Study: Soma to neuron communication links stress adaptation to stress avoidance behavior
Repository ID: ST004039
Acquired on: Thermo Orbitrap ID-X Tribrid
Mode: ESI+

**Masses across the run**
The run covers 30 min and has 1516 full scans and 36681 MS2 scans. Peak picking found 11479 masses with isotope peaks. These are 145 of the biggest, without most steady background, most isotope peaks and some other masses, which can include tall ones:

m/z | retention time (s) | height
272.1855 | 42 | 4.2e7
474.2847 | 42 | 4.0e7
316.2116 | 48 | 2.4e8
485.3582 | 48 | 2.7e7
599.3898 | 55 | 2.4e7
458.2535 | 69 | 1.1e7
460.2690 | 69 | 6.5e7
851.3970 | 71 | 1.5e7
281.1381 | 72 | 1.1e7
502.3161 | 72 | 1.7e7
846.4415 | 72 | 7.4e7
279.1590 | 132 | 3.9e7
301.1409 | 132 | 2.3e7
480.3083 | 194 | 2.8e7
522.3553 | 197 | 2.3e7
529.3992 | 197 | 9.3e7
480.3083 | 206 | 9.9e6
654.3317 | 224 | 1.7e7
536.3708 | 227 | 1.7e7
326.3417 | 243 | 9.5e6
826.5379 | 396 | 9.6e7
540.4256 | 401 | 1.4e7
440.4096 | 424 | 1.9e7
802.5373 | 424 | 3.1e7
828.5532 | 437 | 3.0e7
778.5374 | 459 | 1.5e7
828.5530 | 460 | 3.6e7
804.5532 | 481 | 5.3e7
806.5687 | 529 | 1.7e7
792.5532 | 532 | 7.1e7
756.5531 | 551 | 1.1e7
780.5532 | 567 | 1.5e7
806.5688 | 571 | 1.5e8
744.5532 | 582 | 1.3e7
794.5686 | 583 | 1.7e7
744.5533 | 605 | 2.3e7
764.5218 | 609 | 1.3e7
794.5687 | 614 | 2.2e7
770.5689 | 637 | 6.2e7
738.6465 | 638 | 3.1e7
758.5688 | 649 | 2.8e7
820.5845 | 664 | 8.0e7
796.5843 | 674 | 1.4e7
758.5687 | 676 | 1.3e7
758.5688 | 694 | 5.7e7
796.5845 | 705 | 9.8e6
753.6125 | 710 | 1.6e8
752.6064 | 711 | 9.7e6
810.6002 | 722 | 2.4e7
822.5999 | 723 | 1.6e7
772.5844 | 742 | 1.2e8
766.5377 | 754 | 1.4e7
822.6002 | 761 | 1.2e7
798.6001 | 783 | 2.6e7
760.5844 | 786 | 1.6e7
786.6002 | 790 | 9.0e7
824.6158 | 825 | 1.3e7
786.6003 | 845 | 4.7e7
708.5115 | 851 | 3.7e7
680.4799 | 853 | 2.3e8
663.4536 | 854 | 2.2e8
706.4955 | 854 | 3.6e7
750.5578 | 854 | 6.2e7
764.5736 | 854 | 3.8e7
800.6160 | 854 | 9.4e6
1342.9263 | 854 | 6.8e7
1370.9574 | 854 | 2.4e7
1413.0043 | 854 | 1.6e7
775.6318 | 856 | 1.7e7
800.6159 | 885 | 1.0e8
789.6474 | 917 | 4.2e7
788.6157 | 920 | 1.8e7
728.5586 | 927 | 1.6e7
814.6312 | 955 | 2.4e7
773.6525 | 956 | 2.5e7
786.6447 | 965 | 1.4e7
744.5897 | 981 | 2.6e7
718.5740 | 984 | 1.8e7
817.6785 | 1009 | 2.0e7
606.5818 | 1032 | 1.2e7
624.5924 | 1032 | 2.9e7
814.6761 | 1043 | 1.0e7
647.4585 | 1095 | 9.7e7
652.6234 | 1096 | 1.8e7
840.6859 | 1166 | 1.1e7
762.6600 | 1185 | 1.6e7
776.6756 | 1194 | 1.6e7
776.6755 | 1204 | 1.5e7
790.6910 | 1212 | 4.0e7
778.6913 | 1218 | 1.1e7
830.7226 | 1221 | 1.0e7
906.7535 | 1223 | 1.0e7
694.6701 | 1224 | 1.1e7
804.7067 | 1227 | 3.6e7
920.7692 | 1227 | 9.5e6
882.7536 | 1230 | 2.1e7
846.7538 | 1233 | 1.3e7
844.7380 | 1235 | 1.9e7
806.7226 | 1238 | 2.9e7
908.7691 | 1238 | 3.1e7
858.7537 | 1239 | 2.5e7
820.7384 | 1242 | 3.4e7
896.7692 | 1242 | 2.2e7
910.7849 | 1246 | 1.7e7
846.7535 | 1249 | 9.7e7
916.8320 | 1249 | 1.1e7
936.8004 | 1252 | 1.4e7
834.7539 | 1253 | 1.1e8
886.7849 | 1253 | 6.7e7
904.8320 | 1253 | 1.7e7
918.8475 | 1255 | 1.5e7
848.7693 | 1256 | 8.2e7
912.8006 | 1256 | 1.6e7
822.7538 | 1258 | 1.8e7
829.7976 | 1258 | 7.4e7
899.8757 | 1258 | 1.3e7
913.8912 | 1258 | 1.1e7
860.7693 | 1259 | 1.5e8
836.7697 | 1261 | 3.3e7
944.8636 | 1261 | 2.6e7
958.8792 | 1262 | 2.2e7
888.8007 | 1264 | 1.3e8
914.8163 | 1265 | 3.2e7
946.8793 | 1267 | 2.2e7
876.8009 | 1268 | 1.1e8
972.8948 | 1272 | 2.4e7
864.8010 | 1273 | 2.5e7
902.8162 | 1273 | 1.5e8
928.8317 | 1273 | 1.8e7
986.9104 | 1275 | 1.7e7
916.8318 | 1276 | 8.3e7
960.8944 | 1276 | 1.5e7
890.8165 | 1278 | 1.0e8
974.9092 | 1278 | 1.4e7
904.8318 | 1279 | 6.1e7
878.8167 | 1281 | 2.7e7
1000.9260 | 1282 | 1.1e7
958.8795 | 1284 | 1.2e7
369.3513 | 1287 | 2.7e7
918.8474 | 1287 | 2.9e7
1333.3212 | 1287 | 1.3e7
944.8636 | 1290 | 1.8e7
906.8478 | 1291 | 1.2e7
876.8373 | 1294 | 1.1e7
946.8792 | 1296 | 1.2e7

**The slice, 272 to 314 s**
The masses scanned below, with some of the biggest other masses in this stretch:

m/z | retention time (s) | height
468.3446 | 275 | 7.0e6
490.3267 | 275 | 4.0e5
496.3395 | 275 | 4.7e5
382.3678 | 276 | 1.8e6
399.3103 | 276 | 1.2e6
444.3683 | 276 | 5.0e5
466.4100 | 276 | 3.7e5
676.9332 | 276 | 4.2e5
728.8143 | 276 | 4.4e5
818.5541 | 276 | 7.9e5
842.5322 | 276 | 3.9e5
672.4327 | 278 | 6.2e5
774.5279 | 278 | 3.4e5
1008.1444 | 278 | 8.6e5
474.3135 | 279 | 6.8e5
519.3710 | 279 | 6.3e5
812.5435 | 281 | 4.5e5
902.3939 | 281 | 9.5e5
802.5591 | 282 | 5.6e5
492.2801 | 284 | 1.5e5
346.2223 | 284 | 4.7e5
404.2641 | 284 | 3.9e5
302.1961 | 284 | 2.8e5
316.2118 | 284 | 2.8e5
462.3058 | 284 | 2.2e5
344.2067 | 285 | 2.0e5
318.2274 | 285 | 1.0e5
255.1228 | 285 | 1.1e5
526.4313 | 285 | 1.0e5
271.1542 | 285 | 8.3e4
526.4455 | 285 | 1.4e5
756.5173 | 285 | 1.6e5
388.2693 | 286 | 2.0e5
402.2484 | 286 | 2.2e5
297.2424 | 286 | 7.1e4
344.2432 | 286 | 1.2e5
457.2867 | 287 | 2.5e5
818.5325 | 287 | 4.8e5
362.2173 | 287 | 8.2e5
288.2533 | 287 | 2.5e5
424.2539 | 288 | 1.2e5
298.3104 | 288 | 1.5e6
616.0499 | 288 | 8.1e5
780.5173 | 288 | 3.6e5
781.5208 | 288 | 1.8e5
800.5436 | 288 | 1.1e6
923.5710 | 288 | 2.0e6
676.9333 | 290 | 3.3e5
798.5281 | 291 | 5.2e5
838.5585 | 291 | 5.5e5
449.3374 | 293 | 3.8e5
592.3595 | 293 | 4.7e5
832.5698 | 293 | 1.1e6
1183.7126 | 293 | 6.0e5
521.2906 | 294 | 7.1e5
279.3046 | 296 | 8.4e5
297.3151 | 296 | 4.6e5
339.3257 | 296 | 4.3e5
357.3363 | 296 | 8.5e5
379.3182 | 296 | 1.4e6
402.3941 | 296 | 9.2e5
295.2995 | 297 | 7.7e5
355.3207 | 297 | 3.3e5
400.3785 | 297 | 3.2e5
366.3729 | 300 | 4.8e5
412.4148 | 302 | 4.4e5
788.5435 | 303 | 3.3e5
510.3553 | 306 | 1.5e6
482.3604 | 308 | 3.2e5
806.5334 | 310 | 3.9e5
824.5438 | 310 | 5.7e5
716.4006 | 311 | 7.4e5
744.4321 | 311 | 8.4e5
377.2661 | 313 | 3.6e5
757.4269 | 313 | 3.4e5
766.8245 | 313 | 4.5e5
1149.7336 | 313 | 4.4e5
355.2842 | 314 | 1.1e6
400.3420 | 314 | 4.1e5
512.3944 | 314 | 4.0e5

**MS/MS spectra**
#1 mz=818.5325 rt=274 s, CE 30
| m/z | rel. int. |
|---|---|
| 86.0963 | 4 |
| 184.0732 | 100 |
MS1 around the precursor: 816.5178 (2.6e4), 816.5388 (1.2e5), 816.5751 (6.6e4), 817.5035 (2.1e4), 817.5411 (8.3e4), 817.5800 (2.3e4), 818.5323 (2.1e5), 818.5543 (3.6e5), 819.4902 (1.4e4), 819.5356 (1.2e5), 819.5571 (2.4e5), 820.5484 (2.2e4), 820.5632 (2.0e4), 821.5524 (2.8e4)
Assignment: [M+H]+ of PC 38:8;O, C46H76NO9P. Estimated probability 0.94.

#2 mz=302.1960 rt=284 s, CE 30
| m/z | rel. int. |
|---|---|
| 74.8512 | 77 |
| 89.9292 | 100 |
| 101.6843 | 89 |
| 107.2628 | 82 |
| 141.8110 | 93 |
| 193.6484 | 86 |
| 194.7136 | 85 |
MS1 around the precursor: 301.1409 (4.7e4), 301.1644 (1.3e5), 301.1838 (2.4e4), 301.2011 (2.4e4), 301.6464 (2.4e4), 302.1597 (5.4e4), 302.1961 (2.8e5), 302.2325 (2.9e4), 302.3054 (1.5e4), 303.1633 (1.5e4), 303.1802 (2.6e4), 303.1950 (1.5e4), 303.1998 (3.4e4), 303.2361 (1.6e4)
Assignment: Ion formula probably C15H28NO5+. This scan alone may not settle the call. Some main peaks are unassigned, so the spectrum may be mixed.

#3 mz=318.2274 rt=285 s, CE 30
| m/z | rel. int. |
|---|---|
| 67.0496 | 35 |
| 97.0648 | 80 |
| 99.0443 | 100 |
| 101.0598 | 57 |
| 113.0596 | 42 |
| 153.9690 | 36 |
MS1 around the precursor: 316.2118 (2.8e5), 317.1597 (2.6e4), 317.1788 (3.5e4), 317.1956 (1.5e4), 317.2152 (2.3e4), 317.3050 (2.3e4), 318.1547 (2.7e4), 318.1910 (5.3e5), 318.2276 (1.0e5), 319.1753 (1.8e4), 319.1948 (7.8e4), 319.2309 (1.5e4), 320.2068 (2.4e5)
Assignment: Ion formula probably C16H32NO5+. This scan alone may not settle the call. Estimated probability 0.82. The spectrum may be mixed.

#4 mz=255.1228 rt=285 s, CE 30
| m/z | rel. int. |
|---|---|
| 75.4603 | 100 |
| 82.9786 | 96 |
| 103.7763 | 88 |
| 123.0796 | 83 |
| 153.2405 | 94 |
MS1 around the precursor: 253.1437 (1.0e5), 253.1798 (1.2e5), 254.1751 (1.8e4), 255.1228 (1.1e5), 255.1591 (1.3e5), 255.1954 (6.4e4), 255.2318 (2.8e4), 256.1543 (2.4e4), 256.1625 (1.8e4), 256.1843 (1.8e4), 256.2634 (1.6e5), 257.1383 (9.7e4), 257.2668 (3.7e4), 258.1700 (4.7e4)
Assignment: Ion formula probably C13H19O5+. This ion alone may not settle the call. Some main peaks are unassigned, so the spectrum may be mixed. The spectrum may be mixed.

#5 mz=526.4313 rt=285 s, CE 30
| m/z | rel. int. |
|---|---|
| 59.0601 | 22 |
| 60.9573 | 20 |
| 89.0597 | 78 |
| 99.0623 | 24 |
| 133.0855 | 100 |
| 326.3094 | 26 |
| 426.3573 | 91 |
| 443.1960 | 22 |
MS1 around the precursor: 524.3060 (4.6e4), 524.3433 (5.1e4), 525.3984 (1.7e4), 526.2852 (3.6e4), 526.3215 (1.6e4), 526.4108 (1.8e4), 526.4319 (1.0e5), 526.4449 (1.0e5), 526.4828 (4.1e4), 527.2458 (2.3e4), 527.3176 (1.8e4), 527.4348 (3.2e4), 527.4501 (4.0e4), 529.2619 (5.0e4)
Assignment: Ion formula C27H60NO8+; adduct and structure open. This scan alone may not settle the call. Estimated probability 0.92. The spectrum may be mixed.

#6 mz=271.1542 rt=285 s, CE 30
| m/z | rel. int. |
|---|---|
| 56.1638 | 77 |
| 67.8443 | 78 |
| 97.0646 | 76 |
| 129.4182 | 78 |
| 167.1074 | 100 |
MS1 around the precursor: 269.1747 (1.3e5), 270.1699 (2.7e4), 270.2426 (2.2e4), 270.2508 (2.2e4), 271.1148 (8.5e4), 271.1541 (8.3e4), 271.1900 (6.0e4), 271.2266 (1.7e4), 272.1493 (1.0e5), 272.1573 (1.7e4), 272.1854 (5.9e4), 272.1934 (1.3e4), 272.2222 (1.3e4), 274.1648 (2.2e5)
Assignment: Ion formula probably C14H23O5+. This ion alone may not settle the call. Some main peaks are unassigned, so the spectrum may be mixed. The spectrum may be mixed.

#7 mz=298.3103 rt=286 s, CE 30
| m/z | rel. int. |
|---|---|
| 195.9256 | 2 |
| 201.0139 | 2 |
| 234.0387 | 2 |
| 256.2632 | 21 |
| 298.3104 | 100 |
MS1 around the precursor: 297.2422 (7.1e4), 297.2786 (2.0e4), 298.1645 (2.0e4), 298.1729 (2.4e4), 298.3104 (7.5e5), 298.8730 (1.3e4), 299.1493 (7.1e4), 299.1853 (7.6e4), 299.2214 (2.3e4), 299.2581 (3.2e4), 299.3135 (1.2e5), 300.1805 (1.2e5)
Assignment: Ion formula C19H40NO+; adduct and structure open. Estimated probability 0.99.

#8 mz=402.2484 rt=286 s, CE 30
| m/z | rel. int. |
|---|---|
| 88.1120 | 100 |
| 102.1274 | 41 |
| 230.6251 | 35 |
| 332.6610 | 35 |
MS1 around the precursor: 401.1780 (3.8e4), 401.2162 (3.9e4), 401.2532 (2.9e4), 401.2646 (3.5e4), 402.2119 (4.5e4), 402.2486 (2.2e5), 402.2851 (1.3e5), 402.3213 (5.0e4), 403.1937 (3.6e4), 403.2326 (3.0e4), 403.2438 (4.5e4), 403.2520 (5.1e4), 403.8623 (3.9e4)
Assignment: Ion formula probably C20H36NO7+. This ion alone may not settle the call. Estimated probability 0.67. The spectrum may be mixed.

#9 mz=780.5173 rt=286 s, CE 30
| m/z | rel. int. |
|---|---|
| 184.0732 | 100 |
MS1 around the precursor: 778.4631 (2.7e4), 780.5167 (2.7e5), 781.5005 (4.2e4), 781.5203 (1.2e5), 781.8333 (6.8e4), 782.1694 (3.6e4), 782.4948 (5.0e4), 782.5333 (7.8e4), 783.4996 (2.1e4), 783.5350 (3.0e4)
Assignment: Ion formula probably C43H75NO9P+. Estimated probability 0.68. Class: Glycerophospholipids.

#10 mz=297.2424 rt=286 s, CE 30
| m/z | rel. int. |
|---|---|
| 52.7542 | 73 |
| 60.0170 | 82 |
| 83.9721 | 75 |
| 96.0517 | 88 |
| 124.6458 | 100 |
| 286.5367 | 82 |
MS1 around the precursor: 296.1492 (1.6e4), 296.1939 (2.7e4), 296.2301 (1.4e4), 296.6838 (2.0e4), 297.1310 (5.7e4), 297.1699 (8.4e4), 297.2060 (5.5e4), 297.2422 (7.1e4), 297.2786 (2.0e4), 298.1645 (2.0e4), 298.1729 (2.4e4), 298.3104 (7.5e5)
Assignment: Ion formula probably C18H33O3+. May be an in-source fragment. Some main peaks are unassigned, so the spectrum may be mixed. The spectrum may be mixed.

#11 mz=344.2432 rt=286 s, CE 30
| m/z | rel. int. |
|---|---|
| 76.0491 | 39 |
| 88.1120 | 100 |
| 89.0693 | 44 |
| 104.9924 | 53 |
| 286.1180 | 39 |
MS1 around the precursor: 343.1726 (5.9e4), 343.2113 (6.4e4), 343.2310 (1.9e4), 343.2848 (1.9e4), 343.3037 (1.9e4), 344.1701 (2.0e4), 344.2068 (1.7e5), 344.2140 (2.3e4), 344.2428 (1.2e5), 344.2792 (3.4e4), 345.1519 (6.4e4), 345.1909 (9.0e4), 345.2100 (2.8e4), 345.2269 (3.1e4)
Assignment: Ion formula probably C18H34NO5+. This scan alone may not settle the call. The spectrum may be mixed.

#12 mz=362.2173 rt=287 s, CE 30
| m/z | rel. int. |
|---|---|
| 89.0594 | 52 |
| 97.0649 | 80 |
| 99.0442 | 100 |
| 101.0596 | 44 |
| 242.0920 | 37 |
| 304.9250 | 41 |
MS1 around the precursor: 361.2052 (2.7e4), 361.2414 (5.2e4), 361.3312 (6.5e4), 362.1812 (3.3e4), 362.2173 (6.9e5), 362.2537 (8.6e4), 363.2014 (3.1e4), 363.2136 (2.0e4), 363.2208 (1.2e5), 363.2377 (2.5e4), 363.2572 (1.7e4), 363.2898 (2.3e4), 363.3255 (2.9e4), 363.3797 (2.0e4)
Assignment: Ion formula C17H32NO7+; adduct and structure open. This scan alone may not settle the call. Estimated probability 0.92.
Ranked candidates for C17H28O7 [M+NH4]+: 22% [6-oxo-6-(2-prop-2-enoyloxyethoxy)hexyl] 6-hydroxyhexanoate, C=CC(=O)OCCOC(=O)CCCCCOC(=O)CCCCCO; 78% something else

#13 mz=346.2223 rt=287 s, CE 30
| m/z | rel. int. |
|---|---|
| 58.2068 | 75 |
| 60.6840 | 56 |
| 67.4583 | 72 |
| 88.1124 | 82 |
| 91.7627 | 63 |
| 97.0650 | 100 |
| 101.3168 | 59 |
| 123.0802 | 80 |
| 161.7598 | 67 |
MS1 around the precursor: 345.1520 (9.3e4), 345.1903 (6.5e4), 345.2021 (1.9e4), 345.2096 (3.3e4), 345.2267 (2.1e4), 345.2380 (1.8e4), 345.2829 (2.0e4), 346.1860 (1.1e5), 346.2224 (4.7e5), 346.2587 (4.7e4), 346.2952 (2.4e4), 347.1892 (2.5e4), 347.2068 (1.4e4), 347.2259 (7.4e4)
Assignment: Ion formula C17H32NO6+; adduct and structure open. Some main peaks are unassigned, so the spectrum may be mixed.

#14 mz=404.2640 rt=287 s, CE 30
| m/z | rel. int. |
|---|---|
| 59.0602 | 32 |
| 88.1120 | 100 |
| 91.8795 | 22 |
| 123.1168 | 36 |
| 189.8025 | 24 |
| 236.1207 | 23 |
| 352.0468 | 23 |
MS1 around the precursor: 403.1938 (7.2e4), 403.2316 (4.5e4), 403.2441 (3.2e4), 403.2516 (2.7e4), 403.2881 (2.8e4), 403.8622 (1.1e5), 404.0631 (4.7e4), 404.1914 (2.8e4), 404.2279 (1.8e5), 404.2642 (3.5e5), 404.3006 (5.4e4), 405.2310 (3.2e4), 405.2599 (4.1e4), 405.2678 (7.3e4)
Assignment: Ion formula probably C20H38NO7+. This scan alone may not settle the call. Estimated probability 0.88. The spectrum may be mixed.

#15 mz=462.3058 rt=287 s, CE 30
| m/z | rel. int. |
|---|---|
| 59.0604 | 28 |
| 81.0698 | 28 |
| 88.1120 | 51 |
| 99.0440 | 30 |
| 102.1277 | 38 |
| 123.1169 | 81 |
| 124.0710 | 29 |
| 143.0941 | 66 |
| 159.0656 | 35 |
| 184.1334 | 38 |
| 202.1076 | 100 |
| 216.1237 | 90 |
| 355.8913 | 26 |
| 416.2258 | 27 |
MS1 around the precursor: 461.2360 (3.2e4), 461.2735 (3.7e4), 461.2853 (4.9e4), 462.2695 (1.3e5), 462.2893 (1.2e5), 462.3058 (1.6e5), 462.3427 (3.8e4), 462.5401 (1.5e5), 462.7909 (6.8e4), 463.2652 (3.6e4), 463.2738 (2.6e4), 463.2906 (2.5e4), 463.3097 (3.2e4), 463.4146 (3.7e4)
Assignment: By mass alone: 123.1169 C9H15+, 102.1277 C6H16N+, 99.0440 C5H7O2+, 88.1120 C5H14N+, 59.0604 C2H7N2+. The spectrum may be mixed.

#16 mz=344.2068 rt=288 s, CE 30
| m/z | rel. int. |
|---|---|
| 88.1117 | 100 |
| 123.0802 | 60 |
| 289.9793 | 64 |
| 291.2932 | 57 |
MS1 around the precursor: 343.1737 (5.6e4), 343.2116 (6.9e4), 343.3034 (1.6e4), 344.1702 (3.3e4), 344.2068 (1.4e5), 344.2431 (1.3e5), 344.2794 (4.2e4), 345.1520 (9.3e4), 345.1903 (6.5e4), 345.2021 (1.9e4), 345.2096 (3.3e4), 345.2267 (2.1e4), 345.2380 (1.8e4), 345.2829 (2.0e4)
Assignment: Ion formula probably C17H30NO6+. This scan alone may not settle the call. Estimated probability 0.76. The spectrum may be mixed.

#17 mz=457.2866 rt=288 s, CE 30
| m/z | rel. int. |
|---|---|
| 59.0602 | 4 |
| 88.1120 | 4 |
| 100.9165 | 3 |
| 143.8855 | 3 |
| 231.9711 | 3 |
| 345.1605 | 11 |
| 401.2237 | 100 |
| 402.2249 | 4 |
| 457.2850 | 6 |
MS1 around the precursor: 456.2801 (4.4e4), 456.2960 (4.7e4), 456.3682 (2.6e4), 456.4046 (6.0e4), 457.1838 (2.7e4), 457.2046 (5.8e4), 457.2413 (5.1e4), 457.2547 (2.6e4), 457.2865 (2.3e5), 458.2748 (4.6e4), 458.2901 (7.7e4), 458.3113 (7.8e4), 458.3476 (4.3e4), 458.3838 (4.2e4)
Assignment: Ion formula probably C28H42O3P+. This ion alone may not settle the call. Estimated probability 0.59.

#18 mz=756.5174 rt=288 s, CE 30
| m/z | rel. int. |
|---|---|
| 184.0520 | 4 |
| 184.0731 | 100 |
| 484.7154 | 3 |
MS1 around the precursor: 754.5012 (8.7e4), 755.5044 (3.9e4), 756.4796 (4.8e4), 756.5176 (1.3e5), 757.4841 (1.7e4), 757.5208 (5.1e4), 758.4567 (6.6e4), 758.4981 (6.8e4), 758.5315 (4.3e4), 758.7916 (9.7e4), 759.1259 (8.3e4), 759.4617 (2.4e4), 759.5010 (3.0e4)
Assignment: Tentatively the lipid PS 35:2 (C41H76NO10P, [M+H-H2O]+). Estimated probability 0.57.

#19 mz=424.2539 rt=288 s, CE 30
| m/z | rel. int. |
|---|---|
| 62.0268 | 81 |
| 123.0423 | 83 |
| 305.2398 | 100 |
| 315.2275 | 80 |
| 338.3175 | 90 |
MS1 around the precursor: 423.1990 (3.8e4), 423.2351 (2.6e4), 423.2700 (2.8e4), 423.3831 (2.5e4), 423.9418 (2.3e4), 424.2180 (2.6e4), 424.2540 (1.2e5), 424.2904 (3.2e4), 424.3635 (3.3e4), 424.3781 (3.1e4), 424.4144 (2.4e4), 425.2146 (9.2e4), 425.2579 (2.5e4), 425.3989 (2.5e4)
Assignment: Ion formula probably C19H38NO9+. This ion alone may not settle the call. Some main peaks are unassigned, so the spectrum may be mixed. The spectrum may be mixed.

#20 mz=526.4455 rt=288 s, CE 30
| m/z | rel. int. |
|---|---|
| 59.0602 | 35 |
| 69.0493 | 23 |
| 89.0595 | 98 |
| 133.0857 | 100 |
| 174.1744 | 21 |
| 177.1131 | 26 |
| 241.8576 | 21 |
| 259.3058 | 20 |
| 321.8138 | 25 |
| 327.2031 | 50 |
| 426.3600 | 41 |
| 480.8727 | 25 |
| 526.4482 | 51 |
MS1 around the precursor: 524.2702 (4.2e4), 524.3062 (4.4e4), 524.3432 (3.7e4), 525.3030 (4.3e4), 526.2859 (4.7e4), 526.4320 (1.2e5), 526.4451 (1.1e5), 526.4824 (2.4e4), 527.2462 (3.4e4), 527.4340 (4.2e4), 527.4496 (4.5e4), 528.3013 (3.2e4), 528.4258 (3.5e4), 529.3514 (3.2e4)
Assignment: By mass alone: 133.0857 C6H13O3+, 89.0595 C4H9O2+, 59.0602 C2H7N2+. Often a marker: 133.0857 (polyethylene glycol unit), 89.0595 (polyethylene glycol unit); isomers are possible. The spectrum may be mixed.

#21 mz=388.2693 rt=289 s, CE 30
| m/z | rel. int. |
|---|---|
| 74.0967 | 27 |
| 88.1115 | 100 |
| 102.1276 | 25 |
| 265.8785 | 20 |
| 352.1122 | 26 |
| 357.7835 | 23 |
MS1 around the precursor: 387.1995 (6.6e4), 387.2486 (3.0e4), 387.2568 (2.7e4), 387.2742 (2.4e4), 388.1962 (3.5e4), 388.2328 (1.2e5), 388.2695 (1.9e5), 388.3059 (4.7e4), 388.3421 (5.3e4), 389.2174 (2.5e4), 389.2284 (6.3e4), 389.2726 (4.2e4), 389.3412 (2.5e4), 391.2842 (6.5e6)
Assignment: Formula candidates: C20H38NO6+ 0.68. By mass alone: 102.1276 C6H16N+, 88.1115 C5H14N+, 74.0967 C4H12N+. The spectrum may be mixed.

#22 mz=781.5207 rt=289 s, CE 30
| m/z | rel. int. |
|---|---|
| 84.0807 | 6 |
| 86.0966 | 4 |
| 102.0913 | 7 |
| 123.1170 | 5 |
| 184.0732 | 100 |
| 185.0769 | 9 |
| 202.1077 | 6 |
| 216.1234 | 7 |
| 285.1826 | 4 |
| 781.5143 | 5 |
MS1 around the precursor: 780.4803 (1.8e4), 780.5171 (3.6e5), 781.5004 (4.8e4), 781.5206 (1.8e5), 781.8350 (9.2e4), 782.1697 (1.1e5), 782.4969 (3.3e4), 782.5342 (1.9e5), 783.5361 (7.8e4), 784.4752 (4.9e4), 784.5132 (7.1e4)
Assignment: Ion formula probably C43H75NO9P+. The spectrum may be mixed.

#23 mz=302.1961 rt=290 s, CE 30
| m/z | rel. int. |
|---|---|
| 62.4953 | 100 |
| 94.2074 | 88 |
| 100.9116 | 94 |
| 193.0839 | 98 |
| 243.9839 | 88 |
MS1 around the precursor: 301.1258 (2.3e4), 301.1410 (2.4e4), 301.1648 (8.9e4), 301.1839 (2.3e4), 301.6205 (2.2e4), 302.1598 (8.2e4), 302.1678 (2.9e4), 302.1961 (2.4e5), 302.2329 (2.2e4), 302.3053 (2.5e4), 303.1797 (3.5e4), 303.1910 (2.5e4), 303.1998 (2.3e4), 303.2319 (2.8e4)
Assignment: Ion formula C15H28NO5+; adduct and structure open. This scan alone may not settle the call. Some main peaks are unassigned, so the spectrum may be mixed.

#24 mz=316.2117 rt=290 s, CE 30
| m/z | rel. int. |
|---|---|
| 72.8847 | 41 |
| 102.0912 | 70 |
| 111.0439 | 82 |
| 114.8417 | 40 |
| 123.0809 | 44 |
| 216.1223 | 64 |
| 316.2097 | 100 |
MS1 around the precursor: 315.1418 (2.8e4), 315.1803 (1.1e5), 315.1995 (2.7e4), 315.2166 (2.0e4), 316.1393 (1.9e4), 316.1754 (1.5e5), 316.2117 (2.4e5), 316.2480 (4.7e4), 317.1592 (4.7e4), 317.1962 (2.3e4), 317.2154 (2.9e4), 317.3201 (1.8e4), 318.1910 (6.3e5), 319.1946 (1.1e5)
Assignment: Ion formula probably C16H30NO5+. Estimated probability 0.64.
Ranked candidates for C16H29NO5 [M+H]+: 12% COC(=O)CCC(=O)OCCN1C(C)(C)CC(O)CC1(C)C; 88% something else

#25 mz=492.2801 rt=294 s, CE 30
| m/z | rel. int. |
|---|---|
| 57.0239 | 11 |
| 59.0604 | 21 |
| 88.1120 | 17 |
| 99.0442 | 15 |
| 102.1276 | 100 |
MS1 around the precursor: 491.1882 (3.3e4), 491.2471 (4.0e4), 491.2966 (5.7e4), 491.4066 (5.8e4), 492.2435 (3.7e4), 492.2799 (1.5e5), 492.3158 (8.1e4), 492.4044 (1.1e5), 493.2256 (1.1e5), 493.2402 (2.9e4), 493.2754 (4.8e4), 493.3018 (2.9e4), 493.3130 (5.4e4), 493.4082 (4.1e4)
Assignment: By mass alone: 102.1276 C6H16N+, 99.0442 C5H7O2+, 88.1120 C5H14N+, 59.0604 C2H7N2+. The spectrum may be mixed.

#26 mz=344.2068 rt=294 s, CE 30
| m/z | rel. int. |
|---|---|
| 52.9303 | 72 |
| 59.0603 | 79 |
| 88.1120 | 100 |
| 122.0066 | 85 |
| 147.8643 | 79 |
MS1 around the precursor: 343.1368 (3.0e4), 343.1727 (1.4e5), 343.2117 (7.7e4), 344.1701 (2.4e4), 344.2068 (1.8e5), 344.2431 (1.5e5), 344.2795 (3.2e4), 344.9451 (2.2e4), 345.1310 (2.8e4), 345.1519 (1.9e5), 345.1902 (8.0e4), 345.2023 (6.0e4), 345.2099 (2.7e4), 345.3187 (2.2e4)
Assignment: Ion formula probably C17H30NO6+. This ion alone may not settle the call. Some main peaks are unassigned, so the spectrum may be mixed. The spectrum may be mixed.

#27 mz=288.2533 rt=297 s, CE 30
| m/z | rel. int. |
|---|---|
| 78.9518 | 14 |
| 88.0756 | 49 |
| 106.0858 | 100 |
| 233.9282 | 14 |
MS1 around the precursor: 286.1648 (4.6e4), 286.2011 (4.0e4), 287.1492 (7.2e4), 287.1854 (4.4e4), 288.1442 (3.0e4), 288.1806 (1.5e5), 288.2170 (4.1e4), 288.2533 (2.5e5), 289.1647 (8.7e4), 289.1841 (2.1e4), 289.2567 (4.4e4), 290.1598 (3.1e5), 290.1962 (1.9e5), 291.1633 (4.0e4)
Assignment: [M+H]+ of C16H33NO3; a weak lead is Lauryl diethanolamide, CCCCCCCCCCCC(=O)N(CCO)CCO or something close to it. Estimated probability 0.59.
Ranked candidates for C16H33NO3 [M+H]+: 32% Lauryl diethanolamide, CCCCCCCCCCCC(=O)N(CCO)CCO; 68% something else

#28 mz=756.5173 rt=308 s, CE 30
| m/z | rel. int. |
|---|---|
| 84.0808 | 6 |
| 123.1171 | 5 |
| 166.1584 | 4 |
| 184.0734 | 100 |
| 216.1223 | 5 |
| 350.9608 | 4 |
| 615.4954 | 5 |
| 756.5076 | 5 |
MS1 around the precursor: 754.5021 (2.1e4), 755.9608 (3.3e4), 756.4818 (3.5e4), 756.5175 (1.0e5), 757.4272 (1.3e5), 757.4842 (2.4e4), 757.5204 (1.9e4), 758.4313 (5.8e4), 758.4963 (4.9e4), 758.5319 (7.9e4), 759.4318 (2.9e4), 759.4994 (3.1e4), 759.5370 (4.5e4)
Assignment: Ion formula C41H75NO9P+; adduct and structure open. Estimated probability 0.95.

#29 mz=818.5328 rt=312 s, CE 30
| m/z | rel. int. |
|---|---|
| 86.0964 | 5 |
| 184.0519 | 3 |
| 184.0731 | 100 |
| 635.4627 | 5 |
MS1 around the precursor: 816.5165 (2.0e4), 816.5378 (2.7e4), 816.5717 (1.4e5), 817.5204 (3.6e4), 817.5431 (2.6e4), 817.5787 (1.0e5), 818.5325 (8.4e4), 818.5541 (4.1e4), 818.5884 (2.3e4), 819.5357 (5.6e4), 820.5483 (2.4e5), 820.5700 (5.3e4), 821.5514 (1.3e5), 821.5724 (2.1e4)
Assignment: [M+H]+ of PC 38:8;O, C46H76NO9P. Estimated probability 0.93.

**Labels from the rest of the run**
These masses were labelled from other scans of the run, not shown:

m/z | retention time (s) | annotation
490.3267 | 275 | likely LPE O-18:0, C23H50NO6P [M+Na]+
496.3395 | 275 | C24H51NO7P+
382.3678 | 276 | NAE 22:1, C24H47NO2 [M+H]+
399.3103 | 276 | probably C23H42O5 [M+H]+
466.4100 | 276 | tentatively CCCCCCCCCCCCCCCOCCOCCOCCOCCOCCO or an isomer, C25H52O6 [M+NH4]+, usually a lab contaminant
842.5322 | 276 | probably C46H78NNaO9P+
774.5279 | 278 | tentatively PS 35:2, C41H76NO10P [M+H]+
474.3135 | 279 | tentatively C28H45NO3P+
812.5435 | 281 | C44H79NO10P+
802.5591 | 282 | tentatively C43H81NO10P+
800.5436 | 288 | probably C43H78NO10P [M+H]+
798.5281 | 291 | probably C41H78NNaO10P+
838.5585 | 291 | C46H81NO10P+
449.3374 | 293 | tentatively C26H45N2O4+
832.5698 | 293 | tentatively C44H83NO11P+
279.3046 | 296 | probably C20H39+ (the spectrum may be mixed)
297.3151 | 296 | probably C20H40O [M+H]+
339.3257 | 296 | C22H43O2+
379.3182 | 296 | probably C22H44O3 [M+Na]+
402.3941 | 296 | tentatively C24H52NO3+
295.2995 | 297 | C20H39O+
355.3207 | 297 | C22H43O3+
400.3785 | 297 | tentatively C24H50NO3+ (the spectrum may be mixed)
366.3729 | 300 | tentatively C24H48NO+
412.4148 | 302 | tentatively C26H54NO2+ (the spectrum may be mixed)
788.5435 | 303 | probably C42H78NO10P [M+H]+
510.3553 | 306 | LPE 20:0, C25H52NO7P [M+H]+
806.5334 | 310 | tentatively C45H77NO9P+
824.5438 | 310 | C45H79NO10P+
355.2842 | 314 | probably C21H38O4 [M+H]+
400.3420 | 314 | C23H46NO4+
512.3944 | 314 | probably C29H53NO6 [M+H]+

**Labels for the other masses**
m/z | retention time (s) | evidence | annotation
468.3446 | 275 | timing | probably [M+H]+ of the molecule that gives 490.3267 (likely LPE O-18:0)
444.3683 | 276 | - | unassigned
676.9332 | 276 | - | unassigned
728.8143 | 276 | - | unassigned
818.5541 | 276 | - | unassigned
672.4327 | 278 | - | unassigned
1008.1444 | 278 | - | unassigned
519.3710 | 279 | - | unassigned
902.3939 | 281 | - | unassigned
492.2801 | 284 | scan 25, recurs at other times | unassigned (perhaps background, or a peak's tail)
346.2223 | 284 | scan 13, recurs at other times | probably C17H32NO6+ (the spectrum may be mixed) (perhaps background, or a peak's tail)
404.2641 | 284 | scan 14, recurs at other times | tentatively C20H38NO7+ (the spectrum may be mixed) (perhaps background, or a peak's tail)
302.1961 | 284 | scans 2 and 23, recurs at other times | tentatively C15H28NO5+ (the spectrum may be mixed) (perhaps background, or a peak's tail)
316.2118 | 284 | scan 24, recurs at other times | tentatively C16H30NO5+ (perhaps background, or a peak's tail)
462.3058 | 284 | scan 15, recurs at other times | unassigned (perhaps background, or a peak's tail)
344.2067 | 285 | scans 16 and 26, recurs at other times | tentatively C17H30NO6+ (the spectrum may be mixed) (perhaps background, or a peak's tail)
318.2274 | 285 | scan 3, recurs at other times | tentatively C16H32NO5+ (the spectrum may be mixed) (perhaps background, or a peak's tail)
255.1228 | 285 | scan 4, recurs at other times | tentatively C13H19O5+ (the spectrum may be mixed) (perhaps background, or a peak's tail)
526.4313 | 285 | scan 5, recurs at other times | probably C27H60NO8+ (the spectrum may be mixed) (perhaps background, or a peak's tail)
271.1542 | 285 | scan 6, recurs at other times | tentatively C14H23O5+ (the spectrum may be mixed) (perhaps background, or a peak's tail)
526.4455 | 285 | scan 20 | unassigned
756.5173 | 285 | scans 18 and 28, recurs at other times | tentatively PS 35:2, C41H76NO10P [M+H-H2O]+ (perhaps background, or a peak's tail)
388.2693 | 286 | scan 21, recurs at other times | unassigned (perhaps background, or a peak's tail)
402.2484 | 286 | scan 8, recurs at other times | tentatively C20H36NO7+ (the spectrum may be mixed) (perhaps background, or a peak's tail)
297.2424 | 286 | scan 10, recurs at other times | tentatively C18H33O3+ (the spectrum may be mixed) (perhaps background, or a peak's tail)
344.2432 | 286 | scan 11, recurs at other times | tentatively C18H34NO5+ (the spectrum may be mixed) (perhaps background, or a peak's tail)
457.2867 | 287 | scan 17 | tentatively C28H42O3P+
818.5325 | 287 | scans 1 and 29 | PC 38:8;O, C46H76NO9P [M+H]+
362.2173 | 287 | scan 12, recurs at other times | probably C17H32NO7+ (perhaps background, or a peak's tail)
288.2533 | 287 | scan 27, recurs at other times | tentatively Lauryl diethanolamide or an isomer, C16H33NO3 [M+H]+, usually a lab contaminant (perhaps background, or a peak's tail)
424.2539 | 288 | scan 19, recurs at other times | tentatively C19H38NO9+ (the spectrum may be mixed) (perhaps background, or a peak's tail)
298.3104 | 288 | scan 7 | C19H40NO+
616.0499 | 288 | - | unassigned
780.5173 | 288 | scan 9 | tentatively C43H75NO9P+
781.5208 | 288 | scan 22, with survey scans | probably an isotope peak of 780.5173
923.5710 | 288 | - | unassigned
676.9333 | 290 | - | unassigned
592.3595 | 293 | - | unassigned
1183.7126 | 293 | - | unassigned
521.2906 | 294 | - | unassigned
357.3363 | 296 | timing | probably [M+H]+ of the molecule that gives 379.3182 (C22H44O3)
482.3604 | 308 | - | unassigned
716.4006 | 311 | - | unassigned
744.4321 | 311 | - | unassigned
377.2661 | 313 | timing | probably [M+Na]+ of the molecule that gives 355.2842 (C21H38O4)
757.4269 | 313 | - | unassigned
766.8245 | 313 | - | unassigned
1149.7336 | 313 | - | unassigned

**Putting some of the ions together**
- At 275 s, 2 masses probably come from one molecule, likely LPE O-18:0 (C23H50NO6P): 490.3267 [M+Na]+ and 468.3446 [M+H]+.
- At 296 s, 2 masses probably come from one molecule, C22H44O3: 379.3182 [M+Na]+ and 357.3363 [M+H]+.
- At 314 s, 2 masses probably come from one molecule, C21H38O4: 355.2842 [M+H]+ and 377.2661 [M+Na]+.